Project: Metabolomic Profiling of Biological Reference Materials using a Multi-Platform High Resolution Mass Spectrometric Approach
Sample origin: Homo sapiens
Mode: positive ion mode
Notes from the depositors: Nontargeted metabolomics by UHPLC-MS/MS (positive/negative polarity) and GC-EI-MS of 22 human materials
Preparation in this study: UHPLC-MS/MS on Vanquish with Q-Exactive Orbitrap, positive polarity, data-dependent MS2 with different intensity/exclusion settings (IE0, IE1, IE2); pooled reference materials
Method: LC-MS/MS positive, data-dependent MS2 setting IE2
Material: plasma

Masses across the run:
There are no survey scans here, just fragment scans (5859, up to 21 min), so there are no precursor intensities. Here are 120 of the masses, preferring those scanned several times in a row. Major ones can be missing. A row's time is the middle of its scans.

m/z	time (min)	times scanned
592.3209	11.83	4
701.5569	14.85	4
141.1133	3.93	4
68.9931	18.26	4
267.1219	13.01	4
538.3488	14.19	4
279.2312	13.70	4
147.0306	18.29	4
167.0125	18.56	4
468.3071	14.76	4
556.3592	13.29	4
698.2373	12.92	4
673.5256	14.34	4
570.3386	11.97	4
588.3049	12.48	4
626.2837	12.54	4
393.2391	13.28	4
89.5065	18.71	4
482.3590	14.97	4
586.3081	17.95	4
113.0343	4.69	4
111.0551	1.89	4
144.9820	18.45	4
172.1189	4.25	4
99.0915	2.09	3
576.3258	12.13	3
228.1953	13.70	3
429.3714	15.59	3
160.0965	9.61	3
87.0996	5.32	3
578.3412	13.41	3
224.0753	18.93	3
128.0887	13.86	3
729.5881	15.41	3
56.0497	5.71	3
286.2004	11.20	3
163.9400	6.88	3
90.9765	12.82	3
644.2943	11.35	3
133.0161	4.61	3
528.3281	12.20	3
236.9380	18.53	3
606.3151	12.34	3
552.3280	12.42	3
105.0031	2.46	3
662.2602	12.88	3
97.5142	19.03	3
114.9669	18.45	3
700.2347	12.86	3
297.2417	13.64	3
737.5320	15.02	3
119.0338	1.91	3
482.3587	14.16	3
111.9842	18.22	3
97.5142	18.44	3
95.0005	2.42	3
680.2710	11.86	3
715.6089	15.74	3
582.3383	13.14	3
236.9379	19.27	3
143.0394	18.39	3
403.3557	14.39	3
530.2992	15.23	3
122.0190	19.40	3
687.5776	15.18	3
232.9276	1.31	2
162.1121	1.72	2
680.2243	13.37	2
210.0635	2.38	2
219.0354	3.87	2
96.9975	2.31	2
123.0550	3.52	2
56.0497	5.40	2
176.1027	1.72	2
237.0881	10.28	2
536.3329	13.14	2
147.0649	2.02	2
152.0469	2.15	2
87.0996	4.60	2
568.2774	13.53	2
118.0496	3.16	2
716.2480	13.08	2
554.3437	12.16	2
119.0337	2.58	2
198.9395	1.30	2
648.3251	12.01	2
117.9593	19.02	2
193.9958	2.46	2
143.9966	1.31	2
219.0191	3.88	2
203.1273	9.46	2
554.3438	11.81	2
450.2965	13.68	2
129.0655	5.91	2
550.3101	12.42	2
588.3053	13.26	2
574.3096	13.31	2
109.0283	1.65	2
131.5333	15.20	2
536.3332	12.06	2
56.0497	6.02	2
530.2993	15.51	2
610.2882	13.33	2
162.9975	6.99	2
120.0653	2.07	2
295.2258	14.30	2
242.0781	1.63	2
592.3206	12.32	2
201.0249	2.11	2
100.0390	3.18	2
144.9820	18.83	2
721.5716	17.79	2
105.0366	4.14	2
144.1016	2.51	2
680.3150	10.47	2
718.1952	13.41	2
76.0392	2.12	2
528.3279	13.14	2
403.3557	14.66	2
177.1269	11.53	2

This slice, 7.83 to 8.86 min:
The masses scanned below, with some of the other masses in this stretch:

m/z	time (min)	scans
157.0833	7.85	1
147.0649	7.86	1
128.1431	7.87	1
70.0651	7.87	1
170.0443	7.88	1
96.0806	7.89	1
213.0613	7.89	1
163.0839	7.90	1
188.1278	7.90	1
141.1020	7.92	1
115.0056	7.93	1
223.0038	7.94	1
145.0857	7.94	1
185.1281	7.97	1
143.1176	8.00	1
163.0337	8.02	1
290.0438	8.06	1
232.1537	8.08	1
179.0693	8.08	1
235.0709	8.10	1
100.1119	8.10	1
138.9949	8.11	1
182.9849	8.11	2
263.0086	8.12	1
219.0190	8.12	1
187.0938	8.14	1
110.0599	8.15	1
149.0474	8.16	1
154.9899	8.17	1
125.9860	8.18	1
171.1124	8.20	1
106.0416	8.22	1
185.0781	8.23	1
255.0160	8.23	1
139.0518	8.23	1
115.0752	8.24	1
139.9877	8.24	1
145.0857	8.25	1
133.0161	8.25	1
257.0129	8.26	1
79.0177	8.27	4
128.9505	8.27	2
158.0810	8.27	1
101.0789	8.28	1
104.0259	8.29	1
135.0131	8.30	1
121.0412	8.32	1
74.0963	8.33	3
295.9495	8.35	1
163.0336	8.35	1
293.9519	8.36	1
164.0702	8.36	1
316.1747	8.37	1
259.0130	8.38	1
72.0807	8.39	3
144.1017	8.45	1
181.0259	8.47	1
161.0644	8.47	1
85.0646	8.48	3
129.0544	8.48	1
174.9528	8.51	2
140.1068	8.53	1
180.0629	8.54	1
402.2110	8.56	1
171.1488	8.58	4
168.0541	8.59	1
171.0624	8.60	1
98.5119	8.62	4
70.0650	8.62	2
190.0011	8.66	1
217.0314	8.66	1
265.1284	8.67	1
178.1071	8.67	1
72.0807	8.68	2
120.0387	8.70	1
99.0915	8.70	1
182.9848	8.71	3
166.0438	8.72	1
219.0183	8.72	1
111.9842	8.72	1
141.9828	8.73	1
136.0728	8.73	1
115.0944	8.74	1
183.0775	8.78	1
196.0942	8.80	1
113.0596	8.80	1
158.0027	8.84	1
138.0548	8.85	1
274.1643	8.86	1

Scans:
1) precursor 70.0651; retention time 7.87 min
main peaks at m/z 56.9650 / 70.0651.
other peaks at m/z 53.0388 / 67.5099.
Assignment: Ion formula C4H8N+; adduct and structure open. This ion alone may not settle the call.

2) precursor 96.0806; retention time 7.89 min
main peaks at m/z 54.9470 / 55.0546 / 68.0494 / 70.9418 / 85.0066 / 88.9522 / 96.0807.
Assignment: Best ion formula, uncertain: C6H10N+.

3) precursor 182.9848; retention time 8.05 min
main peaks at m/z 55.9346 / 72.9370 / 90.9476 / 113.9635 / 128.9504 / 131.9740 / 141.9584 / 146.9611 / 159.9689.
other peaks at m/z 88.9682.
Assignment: Likely inorganic or metal-containing ion.

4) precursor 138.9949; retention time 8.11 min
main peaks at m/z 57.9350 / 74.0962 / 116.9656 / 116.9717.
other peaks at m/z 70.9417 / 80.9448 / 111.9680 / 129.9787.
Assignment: Likely inorganic or metal-containing ion.

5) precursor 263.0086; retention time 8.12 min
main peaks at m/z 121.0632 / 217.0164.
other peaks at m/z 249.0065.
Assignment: Tentative formulas, best first: C8H9Cl2N4O2+ 0.18.

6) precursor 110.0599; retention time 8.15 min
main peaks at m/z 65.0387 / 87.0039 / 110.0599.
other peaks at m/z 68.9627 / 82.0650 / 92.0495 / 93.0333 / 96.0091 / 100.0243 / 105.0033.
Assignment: Best ion formula, uncertain: C6H8NO+.
Annotated peaks: m/z 65.0387 C5H5+ | m/z 82.0650 C5H8N+ | m/z 92.0495 C6H6N+ | m/z 93.0333 C6H5O+ | m/z 110.0599 precursor

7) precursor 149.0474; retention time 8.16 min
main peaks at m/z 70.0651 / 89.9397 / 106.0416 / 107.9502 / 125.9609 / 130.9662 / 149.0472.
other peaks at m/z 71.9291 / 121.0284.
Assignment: Mass differences fit HNCO to 106.0416. Small ions: 70.0651 C4H8N+. Commonly read as 70.0651 (proline immonium), though other structures fit.

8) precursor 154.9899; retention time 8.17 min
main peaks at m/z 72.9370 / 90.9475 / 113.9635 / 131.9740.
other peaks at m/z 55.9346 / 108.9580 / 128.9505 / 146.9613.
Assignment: Likely inorganic or metal-containing ion.

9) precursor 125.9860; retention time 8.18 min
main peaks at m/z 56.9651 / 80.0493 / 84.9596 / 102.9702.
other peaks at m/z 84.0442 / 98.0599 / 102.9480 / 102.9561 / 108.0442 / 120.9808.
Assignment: Reads as calcium adduct ion (CaC3H4NO2+).

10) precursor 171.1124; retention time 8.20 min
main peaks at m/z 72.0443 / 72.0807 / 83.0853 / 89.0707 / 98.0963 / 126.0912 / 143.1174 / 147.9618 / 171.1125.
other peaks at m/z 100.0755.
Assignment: C8H15N2O2+; most likely C8H14N2O2 as [M+H]+. No structure assigned.
Possible structures for C8H14N2O2 [M+H]+ (probability): 0.18 2-methyl-5-propan-2-yl-2,5-dihydropyrazine-3,6-diol, CC1N=C(O)C(C(C)C)N=C1O | 0.82 something else
Annotated peaks: m/z 72.0443 C3H6NO+ | m/z 72.0807 C4H10N+ | m/z 83.0853 C6H11+ | m/z 89.0707 C3H9N2O+ | m/z 98.0963 C6H12N+ | m/z 100.0755 C5H10NO+ | m/z 126.0912 C7H12NO+ | m/z 143.1174 C7H15N2O+ | m/z 171.1125 precursor

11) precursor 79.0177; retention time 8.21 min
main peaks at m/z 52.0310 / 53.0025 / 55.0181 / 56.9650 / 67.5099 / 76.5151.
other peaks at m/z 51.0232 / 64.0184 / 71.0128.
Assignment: Ion formula C5H3O+; adduct and structure open. May be an in-source fragment.

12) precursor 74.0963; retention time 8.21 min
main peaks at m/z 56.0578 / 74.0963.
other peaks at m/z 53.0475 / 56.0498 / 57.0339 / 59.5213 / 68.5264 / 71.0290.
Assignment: Best ion formula, uncertain: C4H12N+.

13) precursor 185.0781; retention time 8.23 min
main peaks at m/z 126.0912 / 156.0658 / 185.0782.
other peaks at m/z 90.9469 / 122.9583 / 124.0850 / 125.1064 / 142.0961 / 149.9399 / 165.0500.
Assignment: Small ions: 156.0658 C7H10NO3+.

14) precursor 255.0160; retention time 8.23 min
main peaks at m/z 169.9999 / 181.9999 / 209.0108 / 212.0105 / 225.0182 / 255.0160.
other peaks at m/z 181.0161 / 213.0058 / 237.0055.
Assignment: C10H8ClN2O4+; most likely C10H7ClN2O4 as [M+H]+. No structure assigned.
Annotated peaks: m/z 169.9999 C7H5ClNO2+ | m/z 181.0161 C8H6ClN2O+ | m/z 181.9999 C8H5ClNO2+ | m/z 209.0108 C9H6ClN2O2+ | m/z 212.0105 C9H7ClNO3+ | m/z 213.0058 C8H6ClN2O3+ | m/z 237.0055 C10H6ClN2O3+ | m/z 255.0160 precursor

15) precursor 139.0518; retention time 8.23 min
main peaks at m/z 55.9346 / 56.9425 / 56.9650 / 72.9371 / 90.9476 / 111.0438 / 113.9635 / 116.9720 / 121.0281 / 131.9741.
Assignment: Likely inorganic or metal-containing ion.

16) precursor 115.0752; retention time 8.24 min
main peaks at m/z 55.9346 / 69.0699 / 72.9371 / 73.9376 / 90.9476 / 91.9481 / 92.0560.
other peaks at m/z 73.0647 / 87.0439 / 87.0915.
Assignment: C6H11O2+; most likely C6H10O2 as [M+H]+. No structure assigned. Much of the strong signal is not assigned to this ion.

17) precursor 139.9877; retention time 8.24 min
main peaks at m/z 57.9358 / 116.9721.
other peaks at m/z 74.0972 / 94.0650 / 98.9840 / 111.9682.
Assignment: Likely inorganic or metal-containing ion.

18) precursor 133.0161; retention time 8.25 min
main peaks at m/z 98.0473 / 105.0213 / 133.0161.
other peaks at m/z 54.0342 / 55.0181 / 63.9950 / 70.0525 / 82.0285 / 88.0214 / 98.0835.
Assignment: Best ion formula, uncertain: C4H6ClN2O+.
Possible structures for C4H5ClN2O [M+H]+ (probability): 0.18 2-chloro-5-methyl-4H-pyrazol-3-one, CC1=NN(Cl)C(=O)C1 | 0.15 1-chloro-5-iminopyrrolidin-2-one, N=C1CCC(=O)N1Cl | 0.67 something else
Annotated peaks: m/z 54.0342 C3H4N+ | m/z 55.0181 C3H3O+ | m/z 63.9950 CH3ClN+ | m/z 82.0285 C4H4NO+ | m/z 105.0213 C3H6ClN2+ | m/z 133.0161 precursor

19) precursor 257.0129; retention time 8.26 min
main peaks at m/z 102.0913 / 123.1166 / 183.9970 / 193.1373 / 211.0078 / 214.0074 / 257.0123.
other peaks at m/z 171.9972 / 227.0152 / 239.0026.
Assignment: Best ion formula, uncertain: C10H8ClN2O4+. The selected precursor is its M+2 isotope peak.

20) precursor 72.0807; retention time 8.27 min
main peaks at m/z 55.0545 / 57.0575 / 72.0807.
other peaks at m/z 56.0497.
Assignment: C4H10N+; most likely C4H9N as [M+H]+. No structure assigned.
Possible structures (probability): 0.19 Pyrrolidine, C1CCNC1 as [M+H]+ | 0.05 1-amino-2-methylpropan-2-ol, CC(C)(O)CN as [M+H-H2O]+ | 0.76 something else
Annotated peaks: m/z 55.0545 C4H7+ | m/z 56.0497 C3H6N+ | m/z 72.0807 precursor

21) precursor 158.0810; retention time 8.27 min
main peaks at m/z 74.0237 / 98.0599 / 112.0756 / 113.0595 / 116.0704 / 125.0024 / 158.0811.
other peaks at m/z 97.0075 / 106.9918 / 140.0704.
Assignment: Ion formula C7H12NO3+; adduct and structure open.
Annotated peaks: m/z 74.0237 C2H4NO2+ | m/z 98.0599 C5H8NO+ | m/z 112.0756 C6H10NO+ | m/z 113.0595 C6H9O2+ | m/z 116.0704 C5H10NO2+ | m/z 140.0704 C7H10NO2+ | m/z 158.0811 precursor

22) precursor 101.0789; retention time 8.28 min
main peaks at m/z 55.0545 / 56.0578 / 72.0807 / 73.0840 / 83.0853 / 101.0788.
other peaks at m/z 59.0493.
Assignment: Ion formula C5H10NO+; adduct and structure open. The selected precursor is its M+1 isotope peak.

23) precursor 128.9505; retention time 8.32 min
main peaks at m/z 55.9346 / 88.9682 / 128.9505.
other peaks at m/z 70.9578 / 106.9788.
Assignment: Likely inorganic or metal-containing ion.

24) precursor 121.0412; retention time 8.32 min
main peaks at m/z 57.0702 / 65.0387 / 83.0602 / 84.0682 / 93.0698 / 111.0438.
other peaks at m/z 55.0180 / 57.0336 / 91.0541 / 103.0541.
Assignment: Small ions: 65.0387 C5H5+, 57.0702 C4H9+, 57.0336 C3H5O+.

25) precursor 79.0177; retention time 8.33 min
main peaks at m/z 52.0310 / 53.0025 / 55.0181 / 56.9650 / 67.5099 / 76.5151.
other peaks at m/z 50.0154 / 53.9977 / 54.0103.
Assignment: Ion formula C5H3O+; adduct and structure open. May be an in-source fragment.

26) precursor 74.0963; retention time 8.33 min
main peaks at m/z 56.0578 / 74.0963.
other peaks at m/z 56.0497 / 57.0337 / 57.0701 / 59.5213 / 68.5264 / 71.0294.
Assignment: Best ion formula, uncertain: C4H12N+.

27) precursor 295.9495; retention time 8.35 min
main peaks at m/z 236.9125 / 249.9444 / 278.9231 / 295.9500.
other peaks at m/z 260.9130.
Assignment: Best ion formula, uncertain: C9H10BrClNO3+. The selected precursor is its M+2 isotope peak.

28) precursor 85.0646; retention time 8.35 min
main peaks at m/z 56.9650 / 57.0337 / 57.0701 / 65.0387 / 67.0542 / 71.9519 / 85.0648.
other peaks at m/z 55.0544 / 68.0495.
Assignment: C5H9O+; most likely C5H8O as [M+H]+. No structure assigned.

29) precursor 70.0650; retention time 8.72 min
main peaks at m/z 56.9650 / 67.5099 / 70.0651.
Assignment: Best ion formula, uncertain: C4H8N+. May be an in-source fragment.

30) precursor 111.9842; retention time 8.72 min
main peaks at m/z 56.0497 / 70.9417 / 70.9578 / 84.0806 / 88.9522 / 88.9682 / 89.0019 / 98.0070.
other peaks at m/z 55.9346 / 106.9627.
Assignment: Likely inorganic or metal-containing ion.

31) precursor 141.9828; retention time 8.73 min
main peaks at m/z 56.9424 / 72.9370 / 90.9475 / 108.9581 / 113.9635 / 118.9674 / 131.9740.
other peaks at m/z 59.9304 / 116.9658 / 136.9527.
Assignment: Likely inorganic or metal-containing ion.

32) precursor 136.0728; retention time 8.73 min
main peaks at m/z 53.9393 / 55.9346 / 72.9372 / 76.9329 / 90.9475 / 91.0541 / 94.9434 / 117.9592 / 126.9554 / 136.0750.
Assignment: Likely inorganic or metal-containing ion.

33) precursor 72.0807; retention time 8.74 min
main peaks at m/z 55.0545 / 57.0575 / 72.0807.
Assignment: Ion formula C4H10N+; adduct and structure open.
Annotated peaks: m/z 55.0545 C4H7+ | m/z 72.0807 precursor

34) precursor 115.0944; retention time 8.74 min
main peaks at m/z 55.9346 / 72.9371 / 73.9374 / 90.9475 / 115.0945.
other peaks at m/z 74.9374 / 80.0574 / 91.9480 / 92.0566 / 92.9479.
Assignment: Best ion formula, uncertain: C6H12NO+. The selected precursor is its M+1 isotope peak.

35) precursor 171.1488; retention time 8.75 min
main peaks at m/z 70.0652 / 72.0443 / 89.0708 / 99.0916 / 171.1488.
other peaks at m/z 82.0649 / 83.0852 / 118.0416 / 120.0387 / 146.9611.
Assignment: [M+H]+ of C9H18N2O; a weak lead is 3-Cyclohexyl-1,1-dimethylurea, CN(C)C(=O)NC1CCCCC1 or something close to it.
Possible structures for C9H18N2O [M+H]+ (probability): 0.46 3-Cyclohexyl-1,1-dimethylurea, CN(C)C(=O)NC1CCCCC1 | 0.54 something else
Annotated peaks: m/z 70.0652 C4H8N+ | m/z 72.0443 C3H6NO+ | m/z 82.0649 C5H8N+ | m/z 83.0852 C6H11+ | m/z 89.0708 C3H9N2O+ | m/z 99.0916 C5H11N2+ | m/z 171.1488 precursor

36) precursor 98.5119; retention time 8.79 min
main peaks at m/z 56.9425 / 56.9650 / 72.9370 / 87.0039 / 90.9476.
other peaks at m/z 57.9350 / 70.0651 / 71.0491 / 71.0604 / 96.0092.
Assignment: Not annotated.

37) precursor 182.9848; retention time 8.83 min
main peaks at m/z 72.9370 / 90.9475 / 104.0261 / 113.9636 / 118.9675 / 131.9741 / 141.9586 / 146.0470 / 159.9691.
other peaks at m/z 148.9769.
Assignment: Likely inorganic or metal-containing ion.

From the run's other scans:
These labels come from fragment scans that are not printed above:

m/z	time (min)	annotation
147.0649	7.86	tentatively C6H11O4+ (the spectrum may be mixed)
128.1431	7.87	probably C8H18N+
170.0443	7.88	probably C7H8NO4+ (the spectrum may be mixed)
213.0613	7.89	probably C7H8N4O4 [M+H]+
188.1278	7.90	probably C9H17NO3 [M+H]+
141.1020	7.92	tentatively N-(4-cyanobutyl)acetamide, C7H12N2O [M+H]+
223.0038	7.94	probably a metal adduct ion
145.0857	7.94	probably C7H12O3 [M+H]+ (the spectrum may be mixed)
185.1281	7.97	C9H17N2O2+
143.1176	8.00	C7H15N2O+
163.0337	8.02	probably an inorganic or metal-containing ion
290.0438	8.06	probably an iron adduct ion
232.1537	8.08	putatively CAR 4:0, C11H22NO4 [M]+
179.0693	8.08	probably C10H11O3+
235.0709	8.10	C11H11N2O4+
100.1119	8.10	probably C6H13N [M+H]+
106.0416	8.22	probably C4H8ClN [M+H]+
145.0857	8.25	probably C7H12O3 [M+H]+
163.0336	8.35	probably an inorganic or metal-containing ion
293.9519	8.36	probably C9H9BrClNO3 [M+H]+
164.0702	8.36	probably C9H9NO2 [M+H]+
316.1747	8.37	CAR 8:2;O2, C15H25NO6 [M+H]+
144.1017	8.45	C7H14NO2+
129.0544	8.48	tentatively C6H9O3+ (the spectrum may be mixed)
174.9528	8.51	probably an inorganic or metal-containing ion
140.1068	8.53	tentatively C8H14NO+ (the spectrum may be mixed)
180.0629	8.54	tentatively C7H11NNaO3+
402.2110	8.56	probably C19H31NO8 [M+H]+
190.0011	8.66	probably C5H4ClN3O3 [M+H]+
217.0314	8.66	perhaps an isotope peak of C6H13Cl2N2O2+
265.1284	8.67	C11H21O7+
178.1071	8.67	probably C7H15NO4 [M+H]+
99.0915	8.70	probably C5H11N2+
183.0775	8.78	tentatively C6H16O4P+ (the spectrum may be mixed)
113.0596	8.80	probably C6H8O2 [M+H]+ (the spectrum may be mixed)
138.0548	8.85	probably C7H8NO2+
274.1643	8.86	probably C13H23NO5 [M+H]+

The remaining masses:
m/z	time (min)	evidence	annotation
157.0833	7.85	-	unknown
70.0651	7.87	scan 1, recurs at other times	probably C4H8N+ (perhaps background, or a peak's tail)
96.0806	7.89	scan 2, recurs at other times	tentatively C6H10N+ (perhaps background, or a peak's tail)
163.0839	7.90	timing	probably [M+Na]+ of the molecule that gives 141.1020 (tentatively N-(4-cyanobutyl)acetamide)
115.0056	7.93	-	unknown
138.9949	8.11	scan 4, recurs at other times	probably an inorganic or metal-containing ion (perhaps background, or a peak's tail)
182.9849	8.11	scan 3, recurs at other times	probably an inorganic or metal-containing ion (perhaps background, or a peak's tail)
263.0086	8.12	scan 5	unknown
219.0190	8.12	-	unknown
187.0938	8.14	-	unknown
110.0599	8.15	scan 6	tentatively C6H8NO+
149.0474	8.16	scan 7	unknown
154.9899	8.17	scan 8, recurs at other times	probably an inorganic or metal-containing ion (perhaps background, or a peak's tail)
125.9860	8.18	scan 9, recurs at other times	probably a calcium adduct ion (perhaps background, or a peak's tail)
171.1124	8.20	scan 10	probably C8H14N2O2 [M+H]+
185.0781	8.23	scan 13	unknown
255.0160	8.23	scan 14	probably C10H7ClN2O4 [M+H]+
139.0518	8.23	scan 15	probably an inorganic or metal-containing ion
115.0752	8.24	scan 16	probably C6H10O2 [M+H]+ (the spectrum may be mixed)
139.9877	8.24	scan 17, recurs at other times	probably an inorganic or metal-containing ion (perhaps background, or a peak's tail)
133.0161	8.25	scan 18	tentatively C4H6ClN2O+
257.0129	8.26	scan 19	perhaps an isotope peak of C10H8ClN2O4+
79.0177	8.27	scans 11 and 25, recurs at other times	probably C5H3O+ (perhaps background, or a peak's tail)
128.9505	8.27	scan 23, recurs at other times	probably an inorganic or metal-containing ion (perhaps background, or a peak's tail)
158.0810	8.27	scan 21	C7H12NO3+
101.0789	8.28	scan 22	perhaps an isotope peak of C5H10NO+
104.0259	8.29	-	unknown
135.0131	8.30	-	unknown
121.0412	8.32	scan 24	unknown
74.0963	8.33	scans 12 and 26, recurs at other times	tentatively C4H12N+ (perhaps background, or a peak's tail)
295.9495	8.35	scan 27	perhaps an isotope peak of C9H10BrClNO3+
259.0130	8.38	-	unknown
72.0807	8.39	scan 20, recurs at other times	probably C4H9N [M+H]+ (perhaps background, or a peak's tail)
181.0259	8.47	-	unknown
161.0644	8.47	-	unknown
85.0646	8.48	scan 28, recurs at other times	probably C5H8O [M+H]+ (perhaps background, or a peak's tail)
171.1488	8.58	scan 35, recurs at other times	tentatively 3-Cyclohexyl-1,1-dimethylurea or an isomer, C9H18N2O [M+H]+ (perhaps background, or a peak's tail)
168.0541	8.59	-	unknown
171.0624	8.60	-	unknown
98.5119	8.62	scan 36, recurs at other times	unknown (perhaps background, or a peak's tail)
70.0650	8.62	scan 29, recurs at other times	tentatively C4H8N+ (perhaps background, or a peak's tail)
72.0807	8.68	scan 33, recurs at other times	C4H10N+ (perhaps background, or a peak's tail)
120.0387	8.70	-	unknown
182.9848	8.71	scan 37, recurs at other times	probably an inorganic or metal-containing ion (perhaps background, or a peak's tail)
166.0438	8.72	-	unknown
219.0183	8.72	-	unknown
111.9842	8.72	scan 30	probably an inorganic or metal-containing ion
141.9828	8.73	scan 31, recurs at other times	probably an inorganic or metal-containing ion (perhaps background, or a peak's tail)
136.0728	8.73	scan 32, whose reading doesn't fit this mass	unknown
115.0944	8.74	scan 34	perhaps an isotope peak of C6H12NO+
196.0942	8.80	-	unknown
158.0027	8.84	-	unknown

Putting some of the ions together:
- At 7.92 min, 2 masses probably come from one molecule, tentatively N-(4-cyanobutyl)acetamide (C7H12N2O): 141.1020 [M+H]+ and 163.0839 [M+Na]+.